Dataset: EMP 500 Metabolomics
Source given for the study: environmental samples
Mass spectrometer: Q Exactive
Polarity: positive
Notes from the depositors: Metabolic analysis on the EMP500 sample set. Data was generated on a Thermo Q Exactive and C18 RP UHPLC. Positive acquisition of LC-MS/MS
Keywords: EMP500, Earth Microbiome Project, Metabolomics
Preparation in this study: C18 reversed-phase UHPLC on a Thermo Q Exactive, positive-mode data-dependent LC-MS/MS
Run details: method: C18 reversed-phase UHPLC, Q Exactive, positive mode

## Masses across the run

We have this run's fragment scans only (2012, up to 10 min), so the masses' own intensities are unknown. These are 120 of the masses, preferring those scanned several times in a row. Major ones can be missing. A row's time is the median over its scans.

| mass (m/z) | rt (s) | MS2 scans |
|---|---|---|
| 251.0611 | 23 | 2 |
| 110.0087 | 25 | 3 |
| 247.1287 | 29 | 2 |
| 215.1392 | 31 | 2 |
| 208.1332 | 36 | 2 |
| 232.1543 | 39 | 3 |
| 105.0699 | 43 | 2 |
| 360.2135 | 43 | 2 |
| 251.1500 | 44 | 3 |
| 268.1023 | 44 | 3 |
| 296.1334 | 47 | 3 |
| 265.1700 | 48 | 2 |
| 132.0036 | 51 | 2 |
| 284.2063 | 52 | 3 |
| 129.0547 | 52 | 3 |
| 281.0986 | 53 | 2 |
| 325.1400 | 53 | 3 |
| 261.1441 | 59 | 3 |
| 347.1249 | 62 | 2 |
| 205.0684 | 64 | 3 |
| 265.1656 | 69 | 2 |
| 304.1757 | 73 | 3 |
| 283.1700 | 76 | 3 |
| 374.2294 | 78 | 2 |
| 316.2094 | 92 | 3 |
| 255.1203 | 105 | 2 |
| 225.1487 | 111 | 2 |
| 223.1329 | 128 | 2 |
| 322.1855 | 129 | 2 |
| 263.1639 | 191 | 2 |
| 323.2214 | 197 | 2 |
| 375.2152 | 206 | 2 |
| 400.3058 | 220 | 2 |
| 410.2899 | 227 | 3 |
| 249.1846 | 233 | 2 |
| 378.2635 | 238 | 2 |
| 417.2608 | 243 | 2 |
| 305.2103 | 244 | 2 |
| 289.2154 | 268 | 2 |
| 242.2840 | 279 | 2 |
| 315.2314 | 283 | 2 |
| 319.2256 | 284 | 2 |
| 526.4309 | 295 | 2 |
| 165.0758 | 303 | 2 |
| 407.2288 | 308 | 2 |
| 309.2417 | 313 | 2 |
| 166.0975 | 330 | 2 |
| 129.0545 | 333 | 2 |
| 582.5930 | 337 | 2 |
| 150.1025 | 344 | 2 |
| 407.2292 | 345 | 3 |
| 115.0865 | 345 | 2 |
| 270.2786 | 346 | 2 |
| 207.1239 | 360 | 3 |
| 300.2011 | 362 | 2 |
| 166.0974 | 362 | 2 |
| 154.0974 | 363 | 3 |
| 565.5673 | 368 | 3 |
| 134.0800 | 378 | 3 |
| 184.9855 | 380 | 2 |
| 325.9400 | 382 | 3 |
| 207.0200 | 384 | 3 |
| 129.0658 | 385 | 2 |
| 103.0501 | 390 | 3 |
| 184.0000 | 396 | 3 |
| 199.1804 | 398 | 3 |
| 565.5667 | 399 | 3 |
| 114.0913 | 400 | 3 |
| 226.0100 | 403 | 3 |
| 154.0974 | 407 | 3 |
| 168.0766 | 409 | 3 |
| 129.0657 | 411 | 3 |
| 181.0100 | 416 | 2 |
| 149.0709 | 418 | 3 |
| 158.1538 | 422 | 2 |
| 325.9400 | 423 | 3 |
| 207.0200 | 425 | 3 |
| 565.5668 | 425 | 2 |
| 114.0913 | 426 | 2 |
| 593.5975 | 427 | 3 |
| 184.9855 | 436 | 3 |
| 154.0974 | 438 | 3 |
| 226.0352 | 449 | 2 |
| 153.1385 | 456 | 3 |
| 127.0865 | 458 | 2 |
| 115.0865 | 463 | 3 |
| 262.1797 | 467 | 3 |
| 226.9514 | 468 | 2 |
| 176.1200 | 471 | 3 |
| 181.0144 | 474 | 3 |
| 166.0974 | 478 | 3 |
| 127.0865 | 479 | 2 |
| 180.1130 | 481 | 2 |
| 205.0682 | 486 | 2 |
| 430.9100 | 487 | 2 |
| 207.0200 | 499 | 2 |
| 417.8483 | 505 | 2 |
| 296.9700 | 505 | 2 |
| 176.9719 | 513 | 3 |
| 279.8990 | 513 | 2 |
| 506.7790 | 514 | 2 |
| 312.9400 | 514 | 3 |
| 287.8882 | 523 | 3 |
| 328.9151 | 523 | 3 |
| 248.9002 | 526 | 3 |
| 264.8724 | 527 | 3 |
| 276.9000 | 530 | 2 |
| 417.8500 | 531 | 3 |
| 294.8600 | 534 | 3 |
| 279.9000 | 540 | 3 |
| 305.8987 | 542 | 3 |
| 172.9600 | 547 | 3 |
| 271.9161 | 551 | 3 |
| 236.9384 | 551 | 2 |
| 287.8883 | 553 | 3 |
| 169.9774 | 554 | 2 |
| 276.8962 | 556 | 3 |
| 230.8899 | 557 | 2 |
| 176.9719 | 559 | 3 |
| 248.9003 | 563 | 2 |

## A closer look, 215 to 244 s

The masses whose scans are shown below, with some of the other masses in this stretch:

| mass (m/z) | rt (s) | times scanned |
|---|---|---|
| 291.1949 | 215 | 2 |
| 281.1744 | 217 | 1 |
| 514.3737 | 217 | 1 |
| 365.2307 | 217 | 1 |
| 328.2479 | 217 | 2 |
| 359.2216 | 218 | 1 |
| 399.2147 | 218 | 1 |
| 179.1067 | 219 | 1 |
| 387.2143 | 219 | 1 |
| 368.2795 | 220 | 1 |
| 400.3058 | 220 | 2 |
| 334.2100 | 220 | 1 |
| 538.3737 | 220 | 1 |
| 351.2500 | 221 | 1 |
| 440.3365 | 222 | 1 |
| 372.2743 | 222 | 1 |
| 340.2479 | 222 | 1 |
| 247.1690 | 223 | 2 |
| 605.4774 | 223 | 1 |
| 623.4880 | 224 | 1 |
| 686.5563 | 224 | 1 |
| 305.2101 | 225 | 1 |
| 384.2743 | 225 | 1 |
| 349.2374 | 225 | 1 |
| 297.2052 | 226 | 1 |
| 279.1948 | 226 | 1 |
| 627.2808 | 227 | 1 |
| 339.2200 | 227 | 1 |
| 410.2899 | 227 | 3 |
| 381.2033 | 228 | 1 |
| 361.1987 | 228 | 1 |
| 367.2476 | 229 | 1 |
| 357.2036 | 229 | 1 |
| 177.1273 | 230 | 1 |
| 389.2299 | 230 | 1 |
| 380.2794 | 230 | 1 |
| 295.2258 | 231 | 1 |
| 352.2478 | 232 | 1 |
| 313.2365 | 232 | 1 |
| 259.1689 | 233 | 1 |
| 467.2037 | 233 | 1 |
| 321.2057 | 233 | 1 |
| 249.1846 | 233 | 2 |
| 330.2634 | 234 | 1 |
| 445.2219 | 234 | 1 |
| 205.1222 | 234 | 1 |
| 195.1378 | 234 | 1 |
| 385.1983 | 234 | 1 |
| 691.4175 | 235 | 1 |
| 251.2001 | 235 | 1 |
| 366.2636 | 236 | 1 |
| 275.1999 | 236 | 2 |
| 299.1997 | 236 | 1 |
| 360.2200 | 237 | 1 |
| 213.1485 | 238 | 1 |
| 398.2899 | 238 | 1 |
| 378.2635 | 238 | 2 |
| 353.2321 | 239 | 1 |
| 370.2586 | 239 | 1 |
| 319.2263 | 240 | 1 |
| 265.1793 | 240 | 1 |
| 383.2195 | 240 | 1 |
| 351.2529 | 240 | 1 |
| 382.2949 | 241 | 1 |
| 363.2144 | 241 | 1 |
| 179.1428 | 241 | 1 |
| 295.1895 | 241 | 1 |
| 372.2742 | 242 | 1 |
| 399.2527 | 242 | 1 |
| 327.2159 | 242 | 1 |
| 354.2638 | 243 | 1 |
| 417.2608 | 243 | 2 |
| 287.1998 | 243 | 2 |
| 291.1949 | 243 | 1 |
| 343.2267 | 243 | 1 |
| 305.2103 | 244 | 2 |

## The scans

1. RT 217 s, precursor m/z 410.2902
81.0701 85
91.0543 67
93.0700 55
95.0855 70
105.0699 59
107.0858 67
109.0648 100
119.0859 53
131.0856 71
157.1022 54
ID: Likely formula C23H36O5 ([M+NH4]+, ion C23H40NO5+).
Fragment ions:
  81.0701 = C6H9+
  91.0543 = C7H7+
  93.0700 = C7H9+
  95.0855 = C7H11+
  105.0699 = C8H9+
  107.0858 = C8H11+
  109.0648 = C7H9O+
  119.0859 = C9H11+
  131.0856 = C10H11+
  157.1022 = C12H13+

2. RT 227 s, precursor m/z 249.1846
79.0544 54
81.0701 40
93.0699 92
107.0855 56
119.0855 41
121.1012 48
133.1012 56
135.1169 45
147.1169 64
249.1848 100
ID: Ion formula C16H25O2+; adduct and structure open.
Fragment ions:
  79.0544 = C6H7+
  81.0701 = C6H9+
  93.0699 = C7H9+
  107.0855 = C8H11+
  119.0855 = C9H11+
  121.1012 = C9H13+
  133.1012 = C10H13+
  135.1169 = C10H15+
  147.1169 = C11H15+
  249.1848 = C16H25O2+ precursor

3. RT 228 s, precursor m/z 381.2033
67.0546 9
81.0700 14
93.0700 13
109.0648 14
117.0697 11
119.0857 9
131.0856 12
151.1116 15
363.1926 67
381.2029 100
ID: Likely formula C22H30O4 ([M+Na]+, ion C22H30NaO4+).
Fragment ions:
  67.0546 = C5H7+
  81.0700 = C6H9+
  93.0700 = C7H9+
  109.0648 = C7H9O+
  117.0697 = C9H9+
  119.0857 = C9H11+
  131.0856 = C10H11+
  151.1116 = C10H15O+
  363.1926 = C22H28NaO3+
  381.2029 = C22H30NaO4+ precursor

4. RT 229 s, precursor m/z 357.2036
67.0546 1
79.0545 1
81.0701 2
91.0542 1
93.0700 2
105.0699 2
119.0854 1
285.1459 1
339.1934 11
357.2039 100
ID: Ion formula C22H29O4+; adduct and structure open.
Fragment ions:
  67.0546 = C5H7+
  79.0545 = C6H7+
  81.0701 = C6H9+
  91.0542 = C7H7+
  93.0700 = C7H9+
  105.0699 = C8H9+
  119.0854 = C9H11+
  357.2039 = C22H29O4+ precursor

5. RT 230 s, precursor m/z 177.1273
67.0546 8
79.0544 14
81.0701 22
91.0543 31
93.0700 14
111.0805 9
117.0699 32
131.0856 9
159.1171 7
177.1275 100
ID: Ion formula C12H17O+; adduct and structure open.
Fragment ions:
  67.0546 = C5H7+
  79.0544 = C6H7+
  81.0701 = C6H9+
  91.0543 = C7H7+
  93.0700 = C7H9+
  111.0805 = C7H11O+
  117.0699 = C9H9+
  131.0856 = C10H11+
  159.1171 = C12H15+
  177.1275 = C12H17O+ precursor

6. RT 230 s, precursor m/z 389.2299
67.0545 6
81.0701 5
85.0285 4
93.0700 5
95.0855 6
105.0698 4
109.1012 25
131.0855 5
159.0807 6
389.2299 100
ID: Likely formula C21H34O5 ([M+Na]+, ion C21H34NaO5+). This scan alone may not settle the call.
Fragment ions:
  67.0545 = C5H7+
  81.0701 = C6H9+
  85.0285 = C4H5O2+
  93.0700 = C7H9+
  95.0855 = C7H11+
  105.0698 = C8H9+
  109.1012 = C8H13+
  131.0855 = C10H11+
  159.0807 = C11H11O+
  389.2299 = C21H34NaO5+ precursor

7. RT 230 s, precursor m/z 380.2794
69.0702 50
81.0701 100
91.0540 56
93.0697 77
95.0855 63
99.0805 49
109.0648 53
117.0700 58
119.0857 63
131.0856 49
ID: Ion formula C22H38NO4+; adduct and structure open.
Fragment ions:
  69.0702 = C5H9+
  81.0701 = C6H9+
  91.0540 = C7H7+
  93.0697 = C7H9+
  95.0855 = C7H11+
  99.0805 = C6H11O+
  109.0648 = C7H9O+
  117.0700 = C9H9+
  119.0857 = C9H11+
  131.0856 = C10H11+

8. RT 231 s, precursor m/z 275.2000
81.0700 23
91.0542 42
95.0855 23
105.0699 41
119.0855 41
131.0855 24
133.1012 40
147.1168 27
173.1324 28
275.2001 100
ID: Ion formula C18H27O2+; adduct and structure open. Class: Fatty Acyls.
Fragment ions:
  81.0700 = C6H9+
  91.0542 = C7H7+
  95.0855 = C7H11+
  105.0699 = C8H9+
  119.0855 = C9H11+
  131.0855 = C10H11+
  133.1012 = C10H13+
  147.1168 = C11H15+
  173.1324 = C13H17+
  275.2001 = C18H27O2+ precursor

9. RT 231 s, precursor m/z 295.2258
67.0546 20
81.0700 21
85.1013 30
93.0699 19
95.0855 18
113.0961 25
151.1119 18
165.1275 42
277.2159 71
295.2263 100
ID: Ion formula C18H31O3+; adduct and structure open.
Fragment ions:
  67.0546 = C5H7+
  81.0700 = C6H9+
  85.1013 = C6H13+
  93.0699 = C7H9+
  95.0855 = C7H11+
  113.0961 = C7H13O+
  151.1119 = C10H15O+
  165.1275 = C11H17O+
  277.2159 = C18H29O2+
  295.2263 = C18H31O3+ precursor

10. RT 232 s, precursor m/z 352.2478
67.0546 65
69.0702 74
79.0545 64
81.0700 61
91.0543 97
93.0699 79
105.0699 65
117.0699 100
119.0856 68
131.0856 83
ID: Likely formula C20H30O4 ([M+NH4]+, ion C20H34NO4+).
Fragment ions:
  67.0546 = C5H7+
  69.0702 = C5H9+
  79.0545 = C6H7+
  81.0700 = C6H9+
  91.0543 = C7H7+
  93.0699 = C7H9+
  105.0699 = C8H9+
  117.0699 = C9H9+
  119.0856 = C9H11+
  131.0856 = C10H11+

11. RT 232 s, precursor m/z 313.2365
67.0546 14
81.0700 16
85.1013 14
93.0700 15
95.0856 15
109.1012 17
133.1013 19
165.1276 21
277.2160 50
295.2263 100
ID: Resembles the [M+H-H2O]+ spectrum of FA 18:2;O3 (m/z 311.2217); the precursor differs by +H2. (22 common, 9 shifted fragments) That gives C18H33O4+. The link is tentative.
Fragment ions:
  67.0546 = C5H7+
  81.0700 = C6H9+
  85.1013 = C6H13+
  93.0700 = C7H9+
  95.0856 = C7H11+
  109.1012 = C8H13+
  133.1013 = C10H13+
  165.1276 = C11H17O+
  277.2160 = C18H29O2+
  295.2263 = C18H31O3+

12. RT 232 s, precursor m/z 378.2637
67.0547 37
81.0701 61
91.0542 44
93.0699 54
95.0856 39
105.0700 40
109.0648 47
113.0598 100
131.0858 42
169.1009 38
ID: Ion formula C22H36NO4+; adduct and structure open.
Fragment ions:
  67.0547 = C5H7+
  81.0701 = C6H9+
  91.0542 = C7H7+
  93.0699 = C7H9+
  95.0856 = C7H11+
  105.0700 = C8H9+
  109.0648 = C7H9O+
  113.0598 = C6H9O2+
  131.0858 = C10H11+
  169.1009 = C13H13+

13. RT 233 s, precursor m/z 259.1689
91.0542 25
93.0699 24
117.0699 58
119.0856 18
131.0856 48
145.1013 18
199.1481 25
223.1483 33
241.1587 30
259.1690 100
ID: Ion formula C17H23O2+; adduct and structure open.
Fragment ions:
  91.0542 = C7H7+
  93.0699 = C7H9+
  117.0699 = C9H9+
  119.0856 = C9H11+
  131.0856 = C10H11+
  145.1013 = C11H13+
  199.1481 = C15H19+
  223.1483 = C17H19+
  241.1587 = C17H21O+
  259.1690 = C17H23O2+ precursor

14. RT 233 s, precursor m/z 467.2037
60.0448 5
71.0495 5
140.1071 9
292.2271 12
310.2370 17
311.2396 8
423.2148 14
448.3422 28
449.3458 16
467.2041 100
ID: Mass differences fit CO2 to 423.2148. By mass alone: 71.0495 C4H7O+, 60.0448 C2H6NO+.

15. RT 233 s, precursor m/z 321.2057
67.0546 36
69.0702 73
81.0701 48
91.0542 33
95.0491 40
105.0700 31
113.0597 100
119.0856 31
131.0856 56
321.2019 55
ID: Level 4: C19H28O4 | [M+H]+.
Fragment ions:
  67.0546 = C5H7+
  69.0702 = C5H9+
  81.0701 = C6H9+
  91.0542 = C7H7+
  95.0491 = C6H7O+
  105.0700 = C8H9+
  113.0597 = C6H9O2+
  119.0856 = C9H11+
  131.0856 = C10H11+

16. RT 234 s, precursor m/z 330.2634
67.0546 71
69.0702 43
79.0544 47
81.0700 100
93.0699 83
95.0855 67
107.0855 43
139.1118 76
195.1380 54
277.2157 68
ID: Likely formula C18H32O4 ([M+NH4]+, ion C18H36NO4+).
Fragment ions:
  67.0546 = C5H7+
  69.0702 = C5H9+
  79.0544 = C6H7+
  81.0700 = C6H9+
  93.0699 = C7H9+
  95.0855 = C7H11+
  107.0855 = C8H11+
  139.1118 = C9H15O+
  277.2157 = C18H29O2+

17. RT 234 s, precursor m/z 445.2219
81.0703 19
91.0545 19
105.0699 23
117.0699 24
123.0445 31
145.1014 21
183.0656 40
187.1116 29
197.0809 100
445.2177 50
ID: Likely formula C25H32O7 ([M+H]+, ion C25H33O7+).
Fragment ions:
  81.0703 = C6H9+
  91.0545 = C7H7+
  105.0699 = C8H9+
  117.0699 = C9H9+
  123.0445 = C7H7O2+
  145.1014 = C11H13+
  183.0656 = C9H11O4+
  187.1116 = C13H15O+
  197.0809 = C10H13O4+
  445.2177 = C25H33O7+ precursor

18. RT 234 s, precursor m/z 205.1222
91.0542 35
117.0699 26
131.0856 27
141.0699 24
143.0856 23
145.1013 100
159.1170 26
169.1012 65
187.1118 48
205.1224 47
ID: Ion formula C13H17O2+; adduct and structure open.
Fragment ions:
  91.0542 = C7H7+
  117.0699 = C9H9+
  131.0856 = C10H11+
  141.0699 = C11H9+
  143.0856 = C11H11+
  145.1013 = C11H13+
  159.1170 = C12H15+
  169.1012 = C13H13+
  187.1118 = C13H15O+
  205.1224 = C13H17O2+ precursor

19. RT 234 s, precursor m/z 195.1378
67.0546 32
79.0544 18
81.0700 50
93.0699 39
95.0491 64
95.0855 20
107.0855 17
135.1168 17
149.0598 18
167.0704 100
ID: Ion formula C12H19O2+; adduct and structure open.
Fragment ions:
  67.0546 = C5H7+
  79.0544 = C6H7+
  81.0700 = C6H9+
  93.0699 = C7H9+
  95.0491 = C6H7O+
  95.0855 = C7H11+
  107.0855 = C8H11+
  135.1168 = C10H15+

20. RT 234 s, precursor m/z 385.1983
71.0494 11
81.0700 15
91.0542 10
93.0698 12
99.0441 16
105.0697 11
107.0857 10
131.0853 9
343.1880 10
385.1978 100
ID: Likely formula C21H30O5 ([M+Na]+, ion C21H30NaO5+).
Fragment ions:
  71.0494 = C4H7O+
  81.0700 = C6H9+
  91.0542 = C7H7+
  93.0698 = C7H9+
  99.0441 = C5H7O2+
  105.0697 = C8H9+
  107.0857 = C8H11+
  131.0853 = C10H11+
  343.1880 = C19H28NaO4+
  385.1978 = C21H30NaO5+ precursor

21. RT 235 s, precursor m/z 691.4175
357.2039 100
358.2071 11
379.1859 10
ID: Elutes with scan 10, and the two masses fit one molecule, C20H30O4, as [M+NH4]+ there and [2M+Na]+ here. So this ion is probably C40H60NaO8+.
Fragment ions:
  357.2039 = C20H30NaO4+
  379.1859 = C22H28NaO4+

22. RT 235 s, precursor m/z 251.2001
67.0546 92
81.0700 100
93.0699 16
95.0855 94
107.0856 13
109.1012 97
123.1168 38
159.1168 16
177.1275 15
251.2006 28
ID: Ion formula C16H27O2+; adduct and structure open. Class: Fatty Acyls.
Fragment ions:
  67.0546 = C5H7+
  81.0700 = C6H9+
  93.0699 = C7H9+
  95.0855 = C7H11+
  107.0856 = C8H11+
  109.1012 = C8H13+
  123.1168 = C9H15+
  177.1275 = C12H17O+
  251.2006 = C16H27O2+ precursor

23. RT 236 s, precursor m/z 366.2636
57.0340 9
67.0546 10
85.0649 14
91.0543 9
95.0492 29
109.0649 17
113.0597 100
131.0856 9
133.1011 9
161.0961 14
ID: Likely formula C21H32O4 ([M+NH4]+, ion C21H36NO4+).
Fragment ions:
  57.0340 = C3H5O+
  67.0546 = C5H7+
  85.0649 = C5H9O+
  91.0543 = C7H7+
  95.0492 = C6H7O+
  109.0649 = C7H9O+
  113.0597 = C6H9O2+
  131.0856 = C10H11+
  133.1011 = C10H13+
  161.0961 = C11H13O+

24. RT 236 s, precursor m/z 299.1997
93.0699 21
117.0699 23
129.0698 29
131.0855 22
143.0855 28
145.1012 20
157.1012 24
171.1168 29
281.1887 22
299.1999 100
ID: Ion formula C20H27O2+; adduct and structure open.
Fragment ions:
  93.0699 = C7H9+
  117.0699 = C9H9+
  129.0698 = C10H9+
  131.0855 = C10H11+
  143.0855 = C11H11+
  145.1012 = C11H13+
  157.1012 = C12H13+
  171.1168 = C13H15+
  281.1887 = C20H25O+
  299.1999 = C20H27O2+ precursor

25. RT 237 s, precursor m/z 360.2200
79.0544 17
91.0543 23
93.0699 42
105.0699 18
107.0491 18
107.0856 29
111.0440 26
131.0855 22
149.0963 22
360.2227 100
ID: Formula candidates: C18H34NO4S+, score 0.88. If right, neutral C18H33NO4S, [M+H]+. Under C18H34NO4S+: peaks explained: 149.0963 C10H13O+, 131.0855 C10H11+, 111.0440 C6H7O2+, 107.0856 C8H11+, 107.0491 C7H7O+, 105.0699 C8H9+, 93.0699 C7H9+, 91.0543 C7H7+, 79.0544 C6H7+.

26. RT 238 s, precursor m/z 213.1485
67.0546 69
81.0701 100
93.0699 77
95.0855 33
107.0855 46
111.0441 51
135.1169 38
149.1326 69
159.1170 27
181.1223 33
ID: Ion formula C12H21O3+; adduct and structure open.
Fragment ions:
  67.0546 = C5H7+
  81.0701 = C6H9+
  93.0699 = C7H9+
  95.0855 = C7H11+
  107.0855 = C8H11+
  111.0441 = C6H7O2+
  135.1169 = C10H15+
  149.1326 = C11H17+
  159.1170 = C12H15+
  181.1223 = C11H17O2+

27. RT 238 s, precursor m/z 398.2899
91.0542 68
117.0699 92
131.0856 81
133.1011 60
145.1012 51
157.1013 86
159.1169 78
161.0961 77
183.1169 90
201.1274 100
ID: Likely formula C22H36O5 ([M+NH4]+, ion C22H40NO5+).
Fragment ions:
  91.0542 = C7H7+
  117.0699 = C9H9+
  131.0856 = C10H11+
  133.1011 = C10H13+
  145.1012 = C11H13+
  157.1013 = C12H13+
  159.1169 = C12H15+
  161.0961 = C11H13O+
  183.1169 = C14H15+
  201.1274 = C14H17O+

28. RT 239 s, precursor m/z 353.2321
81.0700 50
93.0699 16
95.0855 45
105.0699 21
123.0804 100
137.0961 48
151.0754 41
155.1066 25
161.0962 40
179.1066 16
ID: Likely formula C20H32O5 ([M+H]+, ion C20H33O5+).
Fragment ions:
  81.0700 = C6H9+
  93.0699 = C7H9+
  95.0855 = C7H11+
  105.0699 = C8H9+
  123.0804 = C8H11O+
  137.0961 = C9H13O+
  151.0754 = C9H11O2+
  155.1066 = C9H15O2+
  161.0962 = C11H13O+
  179.1066 = C11H15O2+

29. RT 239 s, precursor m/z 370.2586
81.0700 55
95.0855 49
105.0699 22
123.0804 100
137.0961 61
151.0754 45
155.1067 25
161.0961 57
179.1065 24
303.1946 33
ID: Comes out with scan 28, and together they fit one molecule, C20H32O5, as [M+H]+ there and [M+NH4]+ here. So this ion is probably C20H36NO5+.
Fragment ions:
  81.0700 = C6H9+
  95.0855 = C7H11+
  105.0699 = C8H9+
  123.0804 = C8H11O+
  137.0961 = C9H13O+
  151.0754 = C9H11O2+
  155.1067 = C9H15O2+
  161.0961 = C11H13O+
  179.1065 = C11H15O2+
  303.1946 = C19H27O3+

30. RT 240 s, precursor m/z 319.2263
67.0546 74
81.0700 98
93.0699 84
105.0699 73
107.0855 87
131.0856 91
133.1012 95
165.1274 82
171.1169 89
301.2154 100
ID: Ion formula C20H31O3+; adduct and structure open.
Fragment ions:
  67.0546 = C5H7+
  81.0700 = C6H9+
  93.0699 = C7H9+
  105.0699 = C8H9+
  107.0855 = C8H11+
  131.0856 = C10H11+
  133.1012 = C10H13+
  165.1274 = C11H17O+
  171.1169 = C13H15+
  301.2154 = C20H29O2+

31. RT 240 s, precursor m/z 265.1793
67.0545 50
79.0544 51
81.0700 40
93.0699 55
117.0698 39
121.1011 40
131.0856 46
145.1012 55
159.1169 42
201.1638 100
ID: A weak lead: FA 16:4;O, C16H24O3, [M+H]+.
Fragment ions:
  67.0545 = C5H7+
  79.0544 = C6H7+
  81.0700 = C6H9+
  93.0699 = C7H9+
  117.0698 = C9H9+
  121.1011 = C9H13+
  131.0856 = C10H11+
  145.1012 = C11H13+
  159.1169 = C12H15+
  201.1638 = C15H21+

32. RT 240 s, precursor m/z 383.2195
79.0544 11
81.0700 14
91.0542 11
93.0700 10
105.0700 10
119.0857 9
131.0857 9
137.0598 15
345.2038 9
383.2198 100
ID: Ion formula C24H31O4+; adduct and structure open.
Fragment ions:
  79.0544 = C6H7+
  81.0700 = C6H9+
  91.0542 = C7H7+
  93.0700 = C7H9+
  105.0700 = C8H9+
  119.0857 = C9H11+
  131.0857 = C10H11+
  137.0598 = C8H9O2+
  383.2198 = C24H31O4+ precursor

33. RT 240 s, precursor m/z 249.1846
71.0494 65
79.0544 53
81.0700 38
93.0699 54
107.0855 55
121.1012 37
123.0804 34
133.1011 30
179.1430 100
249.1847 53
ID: Ion formula C16H25O2+; adduct and structure open.
Fragment ions:
  71.0494 = C4H7O+
  79.0544 = C6H7+
  81.0700 = C6H9+
  93.0699 = C7H9+
  107.0855 = C8H11+
  121.1012 = C9H13+
  123.0804 = C8H11O+
  133.1011 = C10H13+
  179.1430 = C12H19O+
  249.1847 = C16H25O2+ precursor

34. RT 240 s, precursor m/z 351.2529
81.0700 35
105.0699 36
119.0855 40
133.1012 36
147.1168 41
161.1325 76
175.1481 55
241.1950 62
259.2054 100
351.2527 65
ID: Ion formula C21H35O4+; adduct and structure open.
Fragment ions:
  81.0700 = C6H9+
  105.0699 = C8H9+
  119.0855 = C9H11+
  133.1012 = C10H13+
  147.1168 = C11H15+
  161.1325 = C12H17+
  175.1481 = C13H19+
  241.1950 = C18H25+
  259.2054 = C18H27O+
  351.2527 = C21H35O4+ precursor

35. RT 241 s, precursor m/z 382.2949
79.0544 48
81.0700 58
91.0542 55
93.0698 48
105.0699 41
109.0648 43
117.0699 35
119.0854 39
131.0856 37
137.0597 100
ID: Likely formula C22H36O4 ([M+NH4]+, ion C22H40NO4+).
Fragment ions:
  79.0544 = C6H7+
  81.0700 = C6H9+
  91.0542 = C7H7+
  93.0698 = C7H9+
  105.0699 = C8H9+
  109.0648 = C7H9O+
  117.0699 = C9H9+
  119.0854 = C9H11+
  131.0856 = C10H11+
  137.0597 = C8H9O2+

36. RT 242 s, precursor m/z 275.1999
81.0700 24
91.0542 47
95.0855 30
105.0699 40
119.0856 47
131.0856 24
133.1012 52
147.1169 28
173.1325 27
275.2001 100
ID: Ion formula C18H27O2+; adduct and structure open. Class: Fatty Acyls.
Fragment ions:
  81.0700 = C6H9+
  91.0542 = C7H7+
  95.0855 = C7H11+
  105.0699 = C8H9+
  119.0856 = C9H11+
  131.0856 = C10H11+
  133.1012 = C10H13+
  147.1169 = C11H15+
  173.1325 = C13H17+
  275.2001 = C18H27O2+ precursor

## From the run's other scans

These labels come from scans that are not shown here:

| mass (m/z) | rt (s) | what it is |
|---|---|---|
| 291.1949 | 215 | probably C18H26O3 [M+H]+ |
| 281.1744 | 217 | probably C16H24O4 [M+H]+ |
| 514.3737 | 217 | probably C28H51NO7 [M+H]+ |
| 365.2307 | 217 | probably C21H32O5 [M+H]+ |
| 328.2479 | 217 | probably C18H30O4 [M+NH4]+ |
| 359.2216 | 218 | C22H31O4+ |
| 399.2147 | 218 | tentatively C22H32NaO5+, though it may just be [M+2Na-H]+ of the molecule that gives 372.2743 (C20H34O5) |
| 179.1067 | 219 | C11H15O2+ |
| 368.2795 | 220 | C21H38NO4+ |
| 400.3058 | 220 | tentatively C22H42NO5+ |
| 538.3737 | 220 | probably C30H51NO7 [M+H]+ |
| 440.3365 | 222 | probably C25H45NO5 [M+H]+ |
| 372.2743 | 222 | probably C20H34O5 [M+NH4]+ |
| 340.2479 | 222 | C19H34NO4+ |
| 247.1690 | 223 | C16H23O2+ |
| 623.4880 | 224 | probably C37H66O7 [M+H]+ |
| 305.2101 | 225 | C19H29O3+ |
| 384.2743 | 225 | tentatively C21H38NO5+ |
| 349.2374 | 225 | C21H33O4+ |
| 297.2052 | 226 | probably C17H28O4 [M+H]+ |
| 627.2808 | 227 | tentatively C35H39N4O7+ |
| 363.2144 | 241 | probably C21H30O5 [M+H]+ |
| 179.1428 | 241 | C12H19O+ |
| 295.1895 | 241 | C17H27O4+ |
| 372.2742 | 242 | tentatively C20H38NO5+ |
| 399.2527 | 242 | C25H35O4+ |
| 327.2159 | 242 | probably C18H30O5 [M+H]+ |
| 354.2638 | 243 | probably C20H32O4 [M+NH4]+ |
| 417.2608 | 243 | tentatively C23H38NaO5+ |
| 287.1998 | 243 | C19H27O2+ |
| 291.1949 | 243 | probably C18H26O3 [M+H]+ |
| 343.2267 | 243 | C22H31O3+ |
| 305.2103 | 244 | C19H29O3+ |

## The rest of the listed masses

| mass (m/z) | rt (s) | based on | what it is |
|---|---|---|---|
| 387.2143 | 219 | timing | probably [M+Na]+ of the molecule that gives 365.2307 (C21H32O5) |
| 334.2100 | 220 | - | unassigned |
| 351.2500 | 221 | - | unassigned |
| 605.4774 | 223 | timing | probably [M+H-H2O]+ of the molecule that gives 623.4880 (C37H66O7) |
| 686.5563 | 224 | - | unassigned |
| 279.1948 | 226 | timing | probably [M+H-H2O]+ of the molecule that gives 297.2052 (C17H28O4) |
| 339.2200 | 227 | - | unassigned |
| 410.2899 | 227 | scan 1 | probably C23H36O5 [M+NH4]+ |
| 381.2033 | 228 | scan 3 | probably C22H30O4 [M+Na]+ |
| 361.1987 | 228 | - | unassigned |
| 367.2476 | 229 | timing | probably [M+H]+ of the molecule that gives 389.2299 (C21H34O5) |
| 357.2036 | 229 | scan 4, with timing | C22H29O4+, though it may just be [M+Na]+ of the molecule that gives 352.2478 (C20H30O4) |
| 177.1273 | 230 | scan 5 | C12H17O+ |
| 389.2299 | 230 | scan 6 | probably C21H34O5 [M+Na]+ |
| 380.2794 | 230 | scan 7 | C22H38NO4+ |
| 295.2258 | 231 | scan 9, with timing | probably [M+H-H2O]+ of the molecule that gives 330.2634 (C18H32O4) |
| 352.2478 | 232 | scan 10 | probably C20H30O4 [M+NH4]+ |
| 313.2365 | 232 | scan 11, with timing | probably [M+H]+ of the molecule that gives 330.2634 (C18H32O4) |
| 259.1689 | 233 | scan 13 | C17H23O2+ |
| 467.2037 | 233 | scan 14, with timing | probably [M+Na]+ of the molecule that gives 445.2219 (C25H32O7) |
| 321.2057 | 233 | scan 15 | probably C19H28O4 [M+H]+ |
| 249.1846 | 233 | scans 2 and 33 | C16H25O2+ |
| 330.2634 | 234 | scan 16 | probably C18H32O4 [M+NH4]+ |
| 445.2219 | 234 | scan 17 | probably C25H32O7 [M+H]+ |
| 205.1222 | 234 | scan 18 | C13H17O2+ |
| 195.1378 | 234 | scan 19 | C12H19O2+ |
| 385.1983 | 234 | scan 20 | probably C21H30O5 [M+Na]+ |
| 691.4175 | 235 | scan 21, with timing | probably [2M+Na]+ of the molecule that gives 352.2478 (C20H30O4) |
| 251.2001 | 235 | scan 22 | C16H27O2+ |
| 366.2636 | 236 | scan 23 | probably C21H32O4 [M+NH4]+ |
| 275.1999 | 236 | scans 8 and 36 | C18H27O2+ |
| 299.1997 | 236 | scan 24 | C20H27O2+ |
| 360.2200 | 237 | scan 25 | unassigned |
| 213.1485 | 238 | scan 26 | C12H21O3+ |
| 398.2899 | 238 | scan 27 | probably C22H36O5 [M+NH4]+ |
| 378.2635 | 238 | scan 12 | C22H36NO4+ |
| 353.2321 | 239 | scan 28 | probably C20H32O5 [M+H]+ |
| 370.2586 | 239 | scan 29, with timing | probably [M+NH4]+ of the molecule that gives 353.2321 (C20H32O5) |
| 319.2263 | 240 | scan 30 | C20H31O3+ |
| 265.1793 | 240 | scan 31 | tentatively FA 16:4;O, C16H24O3 [M+H]+ |
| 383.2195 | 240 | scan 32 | C24H31O4+ |
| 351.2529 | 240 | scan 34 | C21H35O4+ |
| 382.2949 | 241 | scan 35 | probably C22H36O4 [M+NH4]+ |

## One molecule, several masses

- At 217 s, 2 masses probably come from one molecule, C21H32O5: 365.2307 [M+H]+ and 387.2143 [M+Na]+.
- At 224 s, 2 masses probably come from one molecule, C37H66O7: 623.4880 [M+H]+ and 605.4774 [M+H-H2O]+.
- At 226 s, 2 masses probably come from one molecule, C17H28O4: 297.2052 [M+H]+ and 279.1948 [M+H-H2O]+.
- At 230 s, 2 masses probably come from one molecule, C21H34O5: 389.2299 [M+Na]+ and 367.2476 [M+H]+.
- At 232 s, 2 masses probably come from one molecule, C20H30O4: 352.2478 [M+NH4]+ and 691.4175 [2M+Na]+.
- At 234 s, 3 masses probably come from one molecule, C18H32O4: 330.2634 [M+NH4]+, 313.2365 [M+H]+ and 295.2258 [M+H-H2O]+.
- At 234 s, 2 masses probably come from one molecule, C25H32O7: 445.2219 [M+H]+ and 467.2037 [M+Na]+.
- At 239 s, 2 masses probably come from one molecule, C20H32O5: 353.2321 [M+H]+ and 370.2586 [M+NH4]+.